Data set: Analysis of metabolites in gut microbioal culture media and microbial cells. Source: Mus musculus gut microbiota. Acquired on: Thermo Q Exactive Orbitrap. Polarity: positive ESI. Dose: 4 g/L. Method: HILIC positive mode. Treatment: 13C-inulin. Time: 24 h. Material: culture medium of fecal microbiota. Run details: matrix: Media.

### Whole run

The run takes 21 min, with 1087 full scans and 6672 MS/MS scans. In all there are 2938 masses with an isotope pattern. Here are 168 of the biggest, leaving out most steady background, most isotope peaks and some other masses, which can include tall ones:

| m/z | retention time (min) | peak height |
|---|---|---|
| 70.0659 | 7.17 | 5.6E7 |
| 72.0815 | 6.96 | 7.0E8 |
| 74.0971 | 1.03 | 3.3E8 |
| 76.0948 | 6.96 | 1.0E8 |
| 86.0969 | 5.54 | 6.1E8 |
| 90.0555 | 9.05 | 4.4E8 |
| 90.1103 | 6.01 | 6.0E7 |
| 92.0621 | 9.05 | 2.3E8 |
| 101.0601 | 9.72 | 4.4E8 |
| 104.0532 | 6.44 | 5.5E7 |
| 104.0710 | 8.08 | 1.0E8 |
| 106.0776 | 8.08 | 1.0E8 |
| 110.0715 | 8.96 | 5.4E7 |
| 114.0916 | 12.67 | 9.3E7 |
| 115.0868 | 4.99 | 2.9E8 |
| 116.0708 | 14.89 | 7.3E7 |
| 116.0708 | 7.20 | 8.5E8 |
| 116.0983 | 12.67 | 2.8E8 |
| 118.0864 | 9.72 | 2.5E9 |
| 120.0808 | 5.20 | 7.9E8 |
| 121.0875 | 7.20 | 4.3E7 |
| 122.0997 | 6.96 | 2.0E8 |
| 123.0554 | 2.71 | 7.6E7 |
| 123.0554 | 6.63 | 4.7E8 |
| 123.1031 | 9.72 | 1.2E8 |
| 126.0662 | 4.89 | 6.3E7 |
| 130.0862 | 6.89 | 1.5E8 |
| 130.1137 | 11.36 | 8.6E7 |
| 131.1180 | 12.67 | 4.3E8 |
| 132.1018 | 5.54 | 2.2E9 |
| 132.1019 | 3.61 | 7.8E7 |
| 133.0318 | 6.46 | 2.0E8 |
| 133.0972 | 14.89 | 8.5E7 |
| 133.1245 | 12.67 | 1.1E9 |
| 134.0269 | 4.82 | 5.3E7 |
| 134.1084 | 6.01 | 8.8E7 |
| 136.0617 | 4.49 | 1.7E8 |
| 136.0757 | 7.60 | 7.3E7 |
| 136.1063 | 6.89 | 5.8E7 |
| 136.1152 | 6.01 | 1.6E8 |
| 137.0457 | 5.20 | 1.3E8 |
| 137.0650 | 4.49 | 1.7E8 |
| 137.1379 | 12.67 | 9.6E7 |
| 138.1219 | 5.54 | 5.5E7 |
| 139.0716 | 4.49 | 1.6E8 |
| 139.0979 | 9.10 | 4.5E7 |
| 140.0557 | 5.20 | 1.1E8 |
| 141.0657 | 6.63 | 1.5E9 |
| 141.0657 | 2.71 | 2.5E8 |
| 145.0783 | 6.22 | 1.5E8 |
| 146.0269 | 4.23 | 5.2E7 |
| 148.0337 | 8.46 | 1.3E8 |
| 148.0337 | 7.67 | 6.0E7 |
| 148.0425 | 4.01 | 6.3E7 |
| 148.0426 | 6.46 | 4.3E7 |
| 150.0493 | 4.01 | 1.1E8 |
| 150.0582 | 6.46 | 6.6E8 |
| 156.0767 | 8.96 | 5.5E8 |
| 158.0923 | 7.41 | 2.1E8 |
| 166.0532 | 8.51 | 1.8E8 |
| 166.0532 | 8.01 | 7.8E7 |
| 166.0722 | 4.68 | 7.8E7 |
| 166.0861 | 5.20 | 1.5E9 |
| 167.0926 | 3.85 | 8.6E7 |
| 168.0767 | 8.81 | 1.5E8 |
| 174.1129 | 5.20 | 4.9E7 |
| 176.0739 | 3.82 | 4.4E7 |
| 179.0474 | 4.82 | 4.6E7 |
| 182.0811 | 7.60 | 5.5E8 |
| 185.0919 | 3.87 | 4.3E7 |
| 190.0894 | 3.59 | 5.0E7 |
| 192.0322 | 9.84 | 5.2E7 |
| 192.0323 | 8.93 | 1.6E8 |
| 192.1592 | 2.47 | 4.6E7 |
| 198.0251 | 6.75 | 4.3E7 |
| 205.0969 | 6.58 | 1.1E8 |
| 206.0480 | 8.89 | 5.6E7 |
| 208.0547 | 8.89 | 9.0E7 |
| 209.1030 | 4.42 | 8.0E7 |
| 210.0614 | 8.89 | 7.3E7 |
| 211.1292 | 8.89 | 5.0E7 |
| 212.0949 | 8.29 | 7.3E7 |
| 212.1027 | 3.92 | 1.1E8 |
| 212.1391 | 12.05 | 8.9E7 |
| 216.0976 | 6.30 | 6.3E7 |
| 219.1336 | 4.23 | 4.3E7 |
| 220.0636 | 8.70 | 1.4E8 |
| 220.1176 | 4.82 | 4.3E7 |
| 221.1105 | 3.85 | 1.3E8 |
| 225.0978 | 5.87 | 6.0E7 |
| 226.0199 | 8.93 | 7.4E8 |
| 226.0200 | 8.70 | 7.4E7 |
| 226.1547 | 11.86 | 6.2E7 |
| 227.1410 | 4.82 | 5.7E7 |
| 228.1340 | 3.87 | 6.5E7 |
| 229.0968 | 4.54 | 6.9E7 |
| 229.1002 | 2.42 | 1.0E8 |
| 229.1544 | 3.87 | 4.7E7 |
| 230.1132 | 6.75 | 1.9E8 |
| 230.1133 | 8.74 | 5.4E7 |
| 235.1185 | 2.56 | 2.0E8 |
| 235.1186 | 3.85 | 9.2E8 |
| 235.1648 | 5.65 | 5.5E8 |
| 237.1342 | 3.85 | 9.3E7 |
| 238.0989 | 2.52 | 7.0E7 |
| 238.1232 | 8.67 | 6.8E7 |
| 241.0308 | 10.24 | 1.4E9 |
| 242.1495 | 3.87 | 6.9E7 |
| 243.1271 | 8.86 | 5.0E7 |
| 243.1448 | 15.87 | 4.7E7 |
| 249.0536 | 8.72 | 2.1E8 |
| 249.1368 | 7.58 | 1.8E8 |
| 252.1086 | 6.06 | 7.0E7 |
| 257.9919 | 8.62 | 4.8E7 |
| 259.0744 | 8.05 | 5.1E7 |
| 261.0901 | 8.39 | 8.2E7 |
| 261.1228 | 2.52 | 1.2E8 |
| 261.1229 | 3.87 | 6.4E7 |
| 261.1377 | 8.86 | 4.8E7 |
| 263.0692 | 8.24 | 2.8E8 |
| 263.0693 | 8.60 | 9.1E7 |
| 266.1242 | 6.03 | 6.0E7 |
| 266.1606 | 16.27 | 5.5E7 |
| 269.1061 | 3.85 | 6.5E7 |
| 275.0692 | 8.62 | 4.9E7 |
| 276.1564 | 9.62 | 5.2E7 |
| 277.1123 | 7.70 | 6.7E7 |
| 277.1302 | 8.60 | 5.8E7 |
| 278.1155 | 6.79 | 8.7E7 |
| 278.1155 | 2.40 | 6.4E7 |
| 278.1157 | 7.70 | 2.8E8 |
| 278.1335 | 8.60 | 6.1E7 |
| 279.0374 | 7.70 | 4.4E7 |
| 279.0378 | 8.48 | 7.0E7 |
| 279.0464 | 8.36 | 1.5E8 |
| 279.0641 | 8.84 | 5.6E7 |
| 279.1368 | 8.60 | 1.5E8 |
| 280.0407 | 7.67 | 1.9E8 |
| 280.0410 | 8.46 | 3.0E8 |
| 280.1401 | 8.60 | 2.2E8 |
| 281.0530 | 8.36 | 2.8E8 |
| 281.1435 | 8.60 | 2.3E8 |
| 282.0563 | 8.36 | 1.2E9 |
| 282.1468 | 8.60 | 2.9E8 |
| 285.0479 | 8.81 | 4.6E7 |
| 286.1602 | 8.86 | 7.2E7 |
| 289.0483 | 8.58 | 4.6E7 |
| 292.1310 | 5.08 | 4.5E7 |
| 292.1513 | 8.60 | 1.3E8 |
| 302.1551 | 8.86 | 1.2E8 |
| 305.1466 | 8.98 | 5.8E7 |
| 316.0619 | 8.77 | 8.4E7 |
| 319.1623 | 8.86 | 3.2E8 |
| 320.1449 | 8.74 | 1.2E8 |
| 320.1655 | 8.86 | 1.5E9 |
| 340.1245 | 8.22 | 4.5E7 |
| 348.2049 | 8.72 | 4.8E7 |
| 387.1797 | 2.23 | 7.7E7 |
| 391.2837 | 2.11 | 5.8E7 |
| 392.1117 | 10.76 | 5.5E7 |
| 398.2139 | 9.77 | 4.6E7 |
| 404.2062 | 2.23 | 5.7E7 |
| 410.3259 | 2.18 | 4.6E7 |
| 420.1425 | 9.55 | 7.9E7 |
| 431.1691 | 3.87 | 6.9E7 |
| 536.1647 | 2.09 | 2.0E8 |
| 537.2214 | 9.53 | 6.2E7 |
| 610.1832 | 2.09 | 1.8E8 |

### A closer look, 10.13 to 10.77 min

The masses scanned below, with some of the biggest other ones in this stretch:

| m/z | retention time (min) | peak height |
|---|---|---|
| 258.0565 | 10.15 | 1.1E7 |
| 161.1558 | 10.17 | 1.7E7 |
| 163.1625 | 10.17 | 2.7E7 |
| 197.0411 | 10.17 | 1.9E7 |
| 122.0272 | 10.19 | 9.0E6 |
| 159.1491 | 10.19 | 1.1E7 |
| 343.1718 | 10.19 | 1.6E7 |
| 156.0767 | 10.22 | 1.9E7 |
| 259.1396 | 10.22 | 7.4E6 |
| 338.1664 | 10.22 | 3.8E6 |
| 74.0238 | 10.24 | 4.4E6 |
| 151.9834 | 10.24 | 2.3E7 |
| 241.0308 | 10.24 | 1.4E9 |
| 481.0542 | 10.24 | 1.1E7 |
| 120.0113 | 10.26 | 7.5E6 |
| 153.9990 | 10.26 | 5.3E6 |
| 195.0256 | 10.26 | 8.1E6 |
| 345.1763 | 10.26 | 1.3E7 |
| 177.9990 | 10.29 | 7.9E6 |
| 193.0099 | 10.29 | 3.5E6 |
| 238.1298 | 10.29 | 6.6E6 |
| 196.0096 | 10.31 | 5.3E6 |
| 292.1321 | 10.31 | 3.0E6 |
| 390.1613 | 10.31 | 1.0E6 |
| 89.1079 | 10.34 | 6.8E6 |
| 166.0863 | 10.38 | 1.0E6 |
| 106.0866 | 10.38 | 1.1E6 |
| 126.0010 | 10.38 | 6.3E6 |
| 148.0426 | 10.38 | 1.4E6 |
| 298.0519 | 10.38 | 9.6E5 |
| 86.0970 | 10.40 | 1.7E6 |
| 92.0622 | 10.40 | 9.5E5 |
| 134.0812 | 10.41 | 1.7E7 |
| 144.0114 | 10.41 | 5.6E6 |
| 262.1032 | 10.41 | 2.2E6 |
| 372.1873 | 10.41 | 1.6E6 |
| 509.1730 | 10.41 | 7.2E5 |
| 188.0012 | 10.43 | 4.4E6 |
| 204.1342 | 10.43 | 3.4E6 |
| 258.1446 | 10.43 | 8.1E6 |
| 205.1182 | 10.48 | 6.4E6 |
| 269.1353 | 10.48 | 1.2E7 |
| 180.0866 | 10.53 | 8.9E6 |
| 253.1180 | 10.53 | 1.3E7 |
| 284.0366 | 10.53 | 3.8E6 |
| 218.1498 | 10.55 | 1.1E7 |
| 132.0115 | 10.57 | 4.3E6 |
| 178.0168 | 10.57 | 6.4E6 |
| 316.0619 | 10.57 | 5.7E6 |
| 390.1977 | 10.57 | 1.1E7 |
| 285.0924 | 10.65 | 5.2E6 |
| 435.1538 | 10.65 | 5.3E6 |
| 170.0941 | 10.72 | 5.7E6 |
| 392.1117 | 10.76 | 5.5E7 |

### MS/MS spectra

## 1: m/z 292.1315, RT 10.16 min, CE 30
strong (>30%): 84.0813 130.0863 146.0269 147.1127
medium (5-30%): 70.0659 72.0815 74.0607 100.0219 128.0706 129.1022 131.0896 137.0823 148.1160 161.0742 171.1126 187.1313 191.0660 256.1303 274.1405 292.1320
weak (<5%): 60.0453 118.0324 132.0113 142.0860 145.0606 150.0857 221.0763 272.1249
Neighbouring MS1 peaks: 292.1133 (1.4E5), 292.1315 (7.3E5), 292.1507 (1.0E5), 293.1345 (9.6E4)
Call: Likely formula C11H21N3O4S ([M+H]+, ion C11H22N3O4S+). (p = 0.78) Class: Carboxylic acids and derivatives.

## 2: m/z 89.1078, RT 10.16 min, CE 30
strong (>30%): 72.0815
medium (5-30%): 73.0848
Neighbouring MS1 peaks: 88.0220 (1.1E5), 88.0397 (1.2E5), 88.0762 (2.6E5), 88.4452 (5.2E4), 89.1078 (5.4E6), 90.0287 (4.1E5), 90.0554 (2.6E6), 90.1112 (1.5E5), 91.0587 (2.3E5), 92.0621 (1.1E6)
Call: [M+H]+ of C4H12N2, probably Putrescine, NCCCCN. (p = 0.84). Class: Organonitrogen compounds. This scan alone may not settle the call.
Chance of each structure for C4H12N2 [M+H]+: Putrescine, NCCCCN 84%; none of these 16%

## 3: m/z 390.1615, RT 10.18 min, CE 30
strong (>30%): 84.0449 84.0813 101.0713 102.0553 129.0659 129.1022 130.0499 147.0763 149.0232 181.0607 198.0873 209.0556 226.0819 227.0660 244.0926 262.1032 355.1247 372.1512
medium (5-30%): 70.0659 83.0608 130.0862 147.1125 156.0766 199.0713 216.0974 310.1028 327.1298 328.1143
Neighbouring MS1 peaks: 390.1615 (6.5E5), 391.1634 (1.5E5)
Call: Peaks explained: 372.1512 C14H22N5O7+, 244.0926 C9H14N3O5+, 227.0660 C9H11N2O5+, 226.0819 C9H12N3O4+, 147.0763 C5H11N2O3+, 102.0553 C4H8NO2+. Tentatively Gln-Asp-Gln, NC(=O)CCC(N)C(=O)NC(CC(=O)O)C(=O)NC(CCC(N)=O)C(=O)O or a related isomer (C14H23N5O8, [M+H]+). (p = 0.52).
Chance of each structure for C14H23N5O8 [M+H]+: Gln-Asp-Gln, NC(=O)CCC(N)C(=O)NC(CC(=O)O)C(=O)NC(CCC(N)=O)C(=O)O 15%; none of these 85%

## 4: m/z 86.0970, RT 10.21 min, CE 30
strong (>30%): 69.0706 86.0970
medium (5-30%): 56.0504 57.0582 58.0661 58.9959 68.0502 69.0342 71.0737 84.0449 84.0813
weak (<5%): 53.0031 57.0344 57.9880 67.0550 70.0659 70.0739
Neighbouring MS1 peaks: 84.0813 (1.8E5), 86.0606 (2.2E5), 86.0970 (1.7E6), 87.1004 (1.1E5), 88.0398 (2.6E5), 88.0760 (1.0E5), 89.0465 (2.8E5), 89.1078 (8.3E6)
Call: Likely formula C5H11N ([M+H]+, ion C5H12N+).

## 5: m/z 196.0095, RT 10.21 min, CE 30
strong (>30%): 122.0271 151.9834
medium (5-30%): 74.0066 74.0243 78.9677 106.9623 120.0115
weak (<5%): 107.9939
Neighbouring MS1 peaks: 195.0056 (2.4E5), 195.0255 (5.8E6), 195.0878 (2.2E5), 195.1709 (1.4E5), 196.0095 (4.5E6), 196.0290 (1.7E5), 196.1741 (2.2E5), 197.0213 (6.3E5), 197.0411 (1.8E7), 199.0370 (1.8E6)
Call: Likely formula C5H9NO3S2 ([M+H]+, ion C5H10NO3S2+). (p = 0.83). Class: Carboxylic acids and derivatives.
Chance of each structure for C5H9NO3S2 [M+H]+: NC(CSSCC=O)C(=O)O (in silico) 10%; none of these 90%

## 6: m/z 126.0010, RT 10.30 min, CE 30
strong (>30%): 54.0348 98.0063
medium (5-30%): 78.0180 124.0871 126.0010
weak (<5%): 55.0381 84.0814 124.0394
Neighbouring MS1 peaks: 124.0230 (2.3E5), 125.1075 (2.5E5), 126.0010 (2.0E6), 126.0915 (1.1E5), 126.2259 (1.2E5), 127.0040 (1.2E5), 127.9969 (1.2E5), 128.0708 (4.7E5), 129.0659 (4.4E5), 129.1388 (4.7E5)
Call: Ion formula probably C5H4NOS+. Another ion of the same compound would help confirm this. (p = 0.76)

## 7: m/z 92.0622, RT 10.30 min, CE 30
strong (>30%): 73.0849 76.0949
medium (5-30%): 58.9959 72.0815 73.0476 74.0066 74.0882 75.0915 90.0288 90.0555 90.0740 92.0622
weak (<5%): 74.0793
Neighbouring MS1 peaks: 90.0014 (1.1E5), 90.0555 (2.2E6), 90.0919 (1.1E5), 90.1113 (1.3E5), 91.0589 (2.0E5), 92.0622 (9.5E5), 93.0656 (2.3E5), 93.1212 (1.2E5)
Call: Not annotated.

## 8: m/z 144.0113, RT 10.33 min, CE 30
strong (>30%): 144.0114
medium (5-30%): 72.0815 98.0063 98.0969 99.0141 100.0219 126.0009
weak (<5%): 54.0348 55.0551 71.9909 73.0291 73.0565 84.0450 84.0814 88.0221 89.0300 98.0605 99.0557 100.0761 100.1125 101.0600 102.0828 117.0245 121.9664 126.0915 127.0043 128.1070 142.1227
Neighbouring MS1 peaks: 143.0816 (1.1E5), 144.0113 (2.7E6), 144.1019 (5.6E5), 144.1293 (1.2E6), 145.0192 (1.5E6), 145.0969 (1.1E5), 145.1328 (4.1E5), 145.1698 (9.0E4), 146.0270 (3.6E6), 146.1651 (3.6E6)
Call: Ion formula probably C5H6NO2S+. (p = 0.79)

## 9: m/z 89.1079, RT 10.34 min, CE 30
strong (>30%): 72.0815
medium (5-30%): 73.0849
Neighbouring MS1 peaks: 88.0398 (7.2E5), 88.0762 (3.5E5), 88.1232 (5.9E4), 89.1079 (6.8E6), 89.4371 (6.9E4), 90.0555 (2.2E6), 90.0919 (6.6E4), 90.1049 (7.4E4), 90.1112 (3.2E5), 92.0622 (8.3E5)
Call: Likely formula C4H12N2 ([M+H]+, ion C4H13N2+). (p = 0.81). Class: Organonitrogen compounds.
Chance of each structure for C4H12N2 [M+H]+: Putrescine, NCCCCN 16%; 1,1-Dimethylethylenediamine, CN(C)CCN 5%; N-Ethylethylenediamine, CCNCCN 3%; none of these 76%

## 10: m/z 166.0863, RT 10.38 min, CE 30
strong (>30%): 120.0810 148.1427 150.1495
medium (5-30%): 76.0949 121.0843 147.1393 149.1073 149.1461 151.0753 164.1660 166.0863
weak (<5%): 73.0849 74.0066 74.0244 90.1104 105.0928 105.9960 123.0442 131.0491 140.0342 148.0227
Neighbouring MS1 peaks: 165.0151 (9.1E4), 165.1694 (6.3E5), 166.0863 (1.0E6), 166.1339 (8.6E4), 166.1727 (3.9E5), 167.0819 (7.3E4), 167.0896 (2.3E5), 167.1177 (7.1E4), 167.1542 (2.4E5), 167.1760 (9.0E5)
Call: Composition C9H12NO2+; not identified further. Much of the strong signal is not assigned to this ion.

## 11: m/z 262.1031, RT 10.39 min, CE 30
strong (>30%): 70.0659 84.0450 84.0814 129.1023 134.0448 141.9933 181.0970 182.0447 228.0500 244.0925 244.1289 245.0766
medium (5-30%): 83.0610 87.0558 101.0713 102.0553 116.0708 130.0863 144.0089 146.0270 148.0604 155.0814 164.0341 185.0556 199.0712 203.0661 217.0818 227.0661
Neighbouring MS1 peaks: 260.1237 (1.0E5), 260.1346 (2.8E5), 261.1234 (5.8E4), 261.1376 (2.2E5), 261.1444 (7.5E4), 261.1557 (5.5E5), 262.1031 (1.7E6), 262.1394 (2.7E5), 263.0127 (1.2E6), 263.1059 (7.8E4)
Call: Tentatively Gln-Asp, NC(=O)CCC(N)C(=O)NC(CC(=O)O)C(=O)O or a related isomer (C9H15N3O6, [M+H]+). (p = 0.51). Class: Carboxylic acids and derivatives.
Chance of each structure for C9H15N3O6 [M+H]+: Gln-Asp, NC(=O)CCC(N)C(=O)NC(CC(=O)O)C(=O)O 36%; none of these 64%

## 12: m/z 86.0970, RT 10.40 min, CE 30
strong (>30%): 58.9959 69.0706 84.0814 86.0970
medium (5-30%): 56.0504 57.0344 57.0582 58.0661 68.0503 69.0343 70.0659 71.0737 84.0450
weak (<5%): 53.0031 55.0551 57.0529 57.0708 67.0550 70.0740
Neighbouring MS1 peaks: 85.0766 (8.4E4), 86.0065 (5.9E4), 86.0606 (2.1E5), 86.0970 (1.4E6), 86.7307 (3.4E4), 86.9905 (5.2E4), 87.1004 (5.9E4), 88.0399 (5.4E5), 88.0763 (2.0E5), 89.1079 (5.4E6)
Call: Likely formula C5H11N ([M+H]+, ion C5H12N+).

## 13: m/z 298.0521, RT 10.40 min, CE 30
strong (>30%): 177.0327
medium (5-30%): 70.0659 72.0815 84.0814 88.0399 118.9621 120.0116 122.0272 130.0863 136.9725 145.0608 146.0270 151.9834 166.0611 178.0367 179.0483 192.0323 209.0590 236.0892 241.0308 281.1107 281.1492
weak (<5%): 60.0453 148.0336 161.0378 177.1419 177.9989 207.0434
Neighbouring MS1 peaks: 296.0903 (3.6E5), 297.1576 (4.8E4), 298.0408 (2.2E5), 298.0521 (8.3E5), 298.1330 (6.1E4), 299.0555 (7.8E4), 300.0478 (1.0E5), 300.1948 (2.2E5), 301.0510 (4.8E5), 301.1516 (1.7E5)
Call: Ion formula probably C8H16N3O5S2+. (p = 0.58) Class: Carboxylic acids and derivatives.

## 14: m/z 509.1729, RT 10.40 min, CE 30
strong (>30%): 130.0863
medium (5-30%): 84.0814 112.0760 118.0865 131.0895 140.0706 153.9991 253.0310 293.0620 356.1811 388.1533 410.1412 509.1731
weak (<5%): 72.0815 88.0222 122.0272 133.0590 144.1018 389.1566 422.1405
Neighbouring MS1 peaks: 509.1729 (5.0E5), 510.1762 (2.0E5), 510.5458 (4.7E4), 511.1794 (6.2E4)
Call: Fragments with one fitting formula: 118.0865 C5H12NO2+, 112.0760 C6H10NO+, 84.0814 C5H10N+.

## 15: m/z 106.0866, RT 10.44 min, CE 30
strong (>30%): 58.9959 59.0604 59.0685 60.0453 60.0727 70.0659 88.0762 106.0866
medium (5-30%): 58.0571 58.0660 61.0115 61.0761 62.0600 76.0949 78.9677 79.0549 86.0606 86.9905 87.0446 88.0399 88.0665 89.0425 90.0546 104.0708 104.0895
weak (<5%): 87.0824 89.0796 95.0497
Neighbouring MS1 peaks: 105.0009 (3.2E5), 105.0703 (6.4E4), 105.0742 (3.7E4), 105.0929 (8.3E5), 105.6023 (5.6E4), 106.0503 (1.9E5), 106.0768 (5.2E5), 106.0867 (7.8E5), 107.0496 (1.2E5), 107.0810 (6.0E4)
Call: Mass differences fit H2O to 88.0762, 2 H2O to 70.0659, C2H6O to 60.0453. Fragments with one fitting formula: 88.0762 C4H10NO+, 62.0600 C2H8NO+, 60.0453 C2H6NO+, 59.0604 C2H7N2+, 58.0660 C3H8N+. The spectrum may be mixed.

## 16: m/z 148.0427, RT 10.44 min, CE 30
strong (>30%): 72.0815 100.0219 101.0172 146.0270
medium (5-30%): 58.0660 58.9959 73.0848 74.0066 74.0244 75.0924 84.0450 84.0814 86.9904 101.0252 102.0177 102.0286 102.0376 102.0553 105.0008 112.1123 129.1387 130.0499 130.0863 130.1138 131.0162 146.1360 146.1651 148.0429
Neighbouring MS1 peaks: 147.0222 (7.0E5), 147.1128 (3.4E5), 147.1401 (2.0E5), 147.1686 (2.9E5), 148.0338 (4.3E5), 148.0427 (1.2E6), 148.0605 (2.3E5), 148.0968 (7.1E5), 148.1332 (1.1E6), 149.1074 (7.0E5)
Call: Assigned ions: 105.0008 C3H5O2S+, 102.0376 C4H8NS+, 100.0219 C4H6NS+, 86.9904 C3H3OS+, 84.0450 C4H6NO+, 72.0815 C4H10N+. Ion formula probably C5H10NO2S+. (p = 0.58) The spectrum may be mixed.
Chance of each structure for C5H9NO2S [M+H]+: thiomorpholine-3-carboxylic acid, O=C(O)C1CSCCN1 32%; 2-methyl-1,3-thiazolidine-4-carboxylic acid, CC1NC(C(=O)O)CS1 3%; 1,3-thiazinane-4-carboxylic acid, O=C(O)C1CCSCN1 3%; none of these 62%

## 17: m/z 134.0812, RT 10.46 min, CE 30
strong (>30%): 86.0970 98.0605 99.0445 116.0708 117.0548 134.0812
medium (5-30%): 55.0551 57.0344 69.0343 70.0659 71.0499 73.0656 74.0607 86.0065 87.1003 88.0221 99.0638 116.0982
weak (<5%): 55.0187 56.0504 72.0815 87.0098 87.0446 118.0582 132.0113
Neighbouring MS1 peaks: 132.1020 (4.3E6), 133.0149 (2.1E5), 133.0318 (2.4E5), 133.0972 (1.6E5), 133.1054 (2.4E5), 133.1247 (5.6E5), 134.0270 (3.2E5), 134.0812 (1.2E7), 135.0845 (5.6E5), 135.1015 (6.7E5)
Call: Composition C5H12NO3+; not identified further. (p = 1.00) Class: Carboxylic acids and derivatives. Possibly formed in the source.

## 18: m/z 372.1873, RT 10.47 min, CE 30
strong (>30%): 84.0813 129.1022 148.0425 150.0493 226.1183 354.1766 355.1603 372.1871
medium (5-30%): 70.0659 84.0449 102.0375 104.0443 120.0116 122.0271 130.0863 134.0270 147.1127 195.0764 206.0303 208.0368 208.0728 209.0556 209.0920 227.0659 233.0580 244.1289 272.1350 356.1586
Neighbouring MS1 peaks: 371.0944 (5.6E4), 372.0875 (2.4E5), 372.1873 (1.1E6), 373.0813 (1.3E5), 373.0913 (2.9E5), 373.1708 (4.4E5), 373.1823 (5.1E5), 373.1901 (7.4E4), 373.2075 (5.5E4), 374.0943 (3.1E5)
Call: Peaks explained: 355.1603 C15H23N4O6+, 354.1766 C15H24N5O5+, 129.1022 C6H13N2O+, 84.0813 C5H10N+. Ion formula probably C15H26N5O6+. (p = 0.65)

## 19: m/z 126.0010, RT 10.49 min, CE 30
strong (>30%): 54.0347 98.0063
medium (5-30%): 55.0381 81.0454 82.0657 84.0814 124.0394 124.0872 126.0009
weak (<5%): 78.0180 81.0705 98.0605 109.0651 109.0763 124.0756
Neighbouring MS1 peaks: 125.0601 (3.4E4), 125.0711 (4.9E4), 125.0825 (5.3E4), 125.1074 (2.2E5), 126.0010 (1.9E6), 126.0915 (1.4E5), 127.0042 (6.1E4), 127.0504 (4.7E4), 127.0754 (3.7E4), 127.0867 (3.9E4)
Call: Ion formula probably C5H4NOS+. Another ion of the same compound would help confirm this. (p = 0.75)

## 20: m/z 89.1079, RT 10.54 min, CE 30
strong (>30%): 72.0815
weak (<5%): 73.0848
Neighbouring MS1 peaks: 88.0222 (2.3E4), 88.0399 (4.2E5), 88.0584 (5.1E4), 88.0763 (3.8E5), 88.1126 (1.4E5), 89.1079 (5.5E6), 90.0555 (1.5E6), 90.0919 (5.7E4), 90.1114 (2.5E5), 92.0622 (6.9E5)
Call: Likely formula C4H12N2 ([M+H]+, ion C4H13N2+). (p = 0.88). Class: Organonitrogen compounds.
Chance of each structure for C4H12N2 [M+H]+: Putrescine, NCCCCN 45%; none of these 55%

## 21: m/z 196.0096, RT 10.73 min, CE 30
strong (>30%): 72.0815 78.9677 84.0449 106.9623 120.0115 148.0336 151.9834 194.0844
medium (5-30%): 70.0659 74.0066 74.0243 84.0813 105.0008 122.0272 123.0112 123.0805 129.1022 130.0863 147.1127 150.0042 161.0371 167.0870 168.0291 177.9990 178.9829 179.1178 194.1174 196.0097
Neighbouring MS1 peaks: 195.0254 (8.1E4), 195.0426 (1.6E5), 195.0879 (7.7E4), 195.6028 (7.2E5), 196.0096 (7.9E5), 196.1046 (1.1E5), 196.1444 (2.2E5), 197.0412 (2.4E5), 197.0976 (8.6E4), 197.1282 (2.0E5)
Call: Likely formula C5H9NO3S2 ([M+H]+, ion C5H10NO3S2+). (p = 0.82) Class: Carboxylic acids and derivatives. The spectrum may be mixed.
Chance of each structure for C5H9NO3S2 [M+H]+: NC(CSSCC=O)C(=O)O (in silico) 10%; none of these 90%

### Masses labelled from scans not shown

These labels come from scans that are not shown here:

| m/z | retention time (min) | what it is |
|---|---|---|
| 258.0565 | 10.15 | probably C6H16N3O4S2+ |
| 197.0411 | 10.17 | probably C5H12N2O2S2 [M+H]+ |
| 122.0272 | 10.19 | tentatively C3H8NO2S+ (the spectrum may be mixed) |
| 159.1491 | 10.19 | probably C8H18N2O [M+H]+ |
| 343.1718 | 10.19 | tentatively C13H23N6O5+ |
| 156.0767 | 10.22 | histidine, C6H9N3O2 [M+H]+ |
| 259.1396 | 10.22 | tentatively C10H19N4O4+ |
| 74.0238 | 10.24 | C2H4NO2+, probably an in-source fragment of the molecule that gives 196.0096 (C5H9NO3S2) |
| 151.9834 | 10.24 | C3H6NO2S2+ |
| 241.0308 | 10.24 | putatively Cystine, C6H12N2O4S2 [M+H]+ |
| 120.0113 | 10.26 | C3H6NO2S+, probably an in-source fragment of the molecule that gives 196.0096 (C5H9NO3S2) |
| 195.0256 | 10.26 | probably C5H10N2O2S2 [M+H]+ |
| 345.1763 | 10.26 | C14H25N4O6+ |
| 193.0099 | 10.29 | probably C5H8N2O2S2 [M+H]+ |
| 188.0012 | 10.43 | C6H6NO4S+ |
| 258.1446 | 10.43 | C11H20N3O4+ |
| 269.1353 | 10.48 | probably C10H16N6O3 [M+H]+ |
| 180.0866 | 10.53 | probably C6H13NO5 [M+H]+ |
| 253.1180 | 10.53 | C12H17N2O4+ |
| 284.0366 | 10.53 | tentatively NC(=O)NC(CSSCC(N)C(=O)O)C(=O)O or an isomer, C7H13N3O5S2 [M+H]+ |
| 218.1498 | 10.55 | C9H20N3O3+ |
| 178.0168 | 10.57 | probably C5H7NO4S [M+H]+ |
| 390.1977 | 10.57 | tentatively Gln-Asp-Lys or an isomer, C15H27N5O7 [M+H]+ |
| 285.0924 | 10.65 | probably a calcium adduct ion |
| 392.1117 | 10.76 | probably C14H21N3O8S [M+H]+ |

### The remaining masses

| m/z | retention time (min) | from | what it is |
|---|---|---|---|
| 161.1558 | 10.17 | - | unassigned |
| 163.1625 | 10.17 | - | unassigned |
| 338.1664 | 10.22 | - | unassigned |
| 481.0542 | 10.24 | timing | probably [2M+H]+ of the molecule that gives 241.0308 (putatively Cystine) |
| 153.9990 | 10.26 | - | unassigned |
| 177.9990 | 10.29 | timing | probably [M+H-NH3]+ of the molecule that gives 195.0256 (C5H10N2O2S2) |
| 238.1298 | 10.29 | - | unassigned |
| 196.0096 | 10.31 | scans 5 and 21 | probably C5H9NO3S2 [M+H]+ |
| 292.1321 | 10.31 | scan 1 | probably C11H21N3O4S [M+H]+ |
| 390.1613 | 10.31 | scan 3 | tentatively Gln-Asp-Gln or an isomer, C14H23N5O8 [M+H]+ |
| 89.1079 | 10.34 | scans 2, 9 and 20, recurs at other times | likely Putrescine, C4H12N2 [M+H]+ (perhaps background, or a peak's tail) |
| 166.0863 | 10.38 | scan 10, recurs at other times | probably C9H12NO2+ (the spectrum may be mixed) (perhaps background, or a peak's tail) |
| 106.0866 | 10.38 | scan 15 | unassigned |
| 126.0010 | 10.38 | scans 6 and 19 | tentatively C5H4NOS+ |
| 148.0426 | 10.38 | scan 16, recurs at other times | tentatively C5H10NO2S+ (the spectrum may be mixed) (perhaps background, or a peak's tail) |
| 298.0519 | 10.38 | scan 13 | tentatively C8H16N3O5S2+ |
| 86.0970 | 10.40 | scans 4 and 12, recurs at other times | probably C5H11N [M+H]+ (perhaps background, or a peak's tail) |
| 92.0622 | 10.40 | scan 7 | unassigned |
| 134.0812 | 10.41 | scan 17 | C5H12NO3+ |
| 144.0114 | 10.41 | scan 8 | tentatively C5H6NO2S+ |
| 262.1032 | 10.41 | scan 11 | tentatively Gln-Asp or an isomer, C9H15N3O6 [M+H]+ |
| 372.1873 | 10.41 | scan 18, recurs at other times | tentatively C15H26N5O6+ (perhaps background, or a peak's tail) |
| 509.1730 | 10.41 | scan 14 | unassigned |
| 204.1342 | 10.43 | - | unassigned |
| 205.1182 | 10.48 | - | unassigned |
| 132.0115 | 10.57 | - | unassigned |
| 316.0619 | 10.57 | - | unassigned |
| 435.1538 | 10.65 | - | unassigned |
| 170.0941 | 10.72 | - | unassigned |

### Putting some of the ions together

- At 10.24 min, 2 masses probably come from one molecule, putatively Cystine (C6H12N2O4S2): 241.0308 [M+H]+ and 481.0542 [2M+H]+.
- At 10.26 min, 2 masses probably come from one molecule, C5H10N2O2S2: 195.0256 [M+H]+ and 177.9990 [M+H-NH3]+.
- At 10.31 min, 3 masses probably come from one molecule, C5H9NO3S2: 196.0096 [M+H]+, 74.0238 fragment and 120.0113 fragment.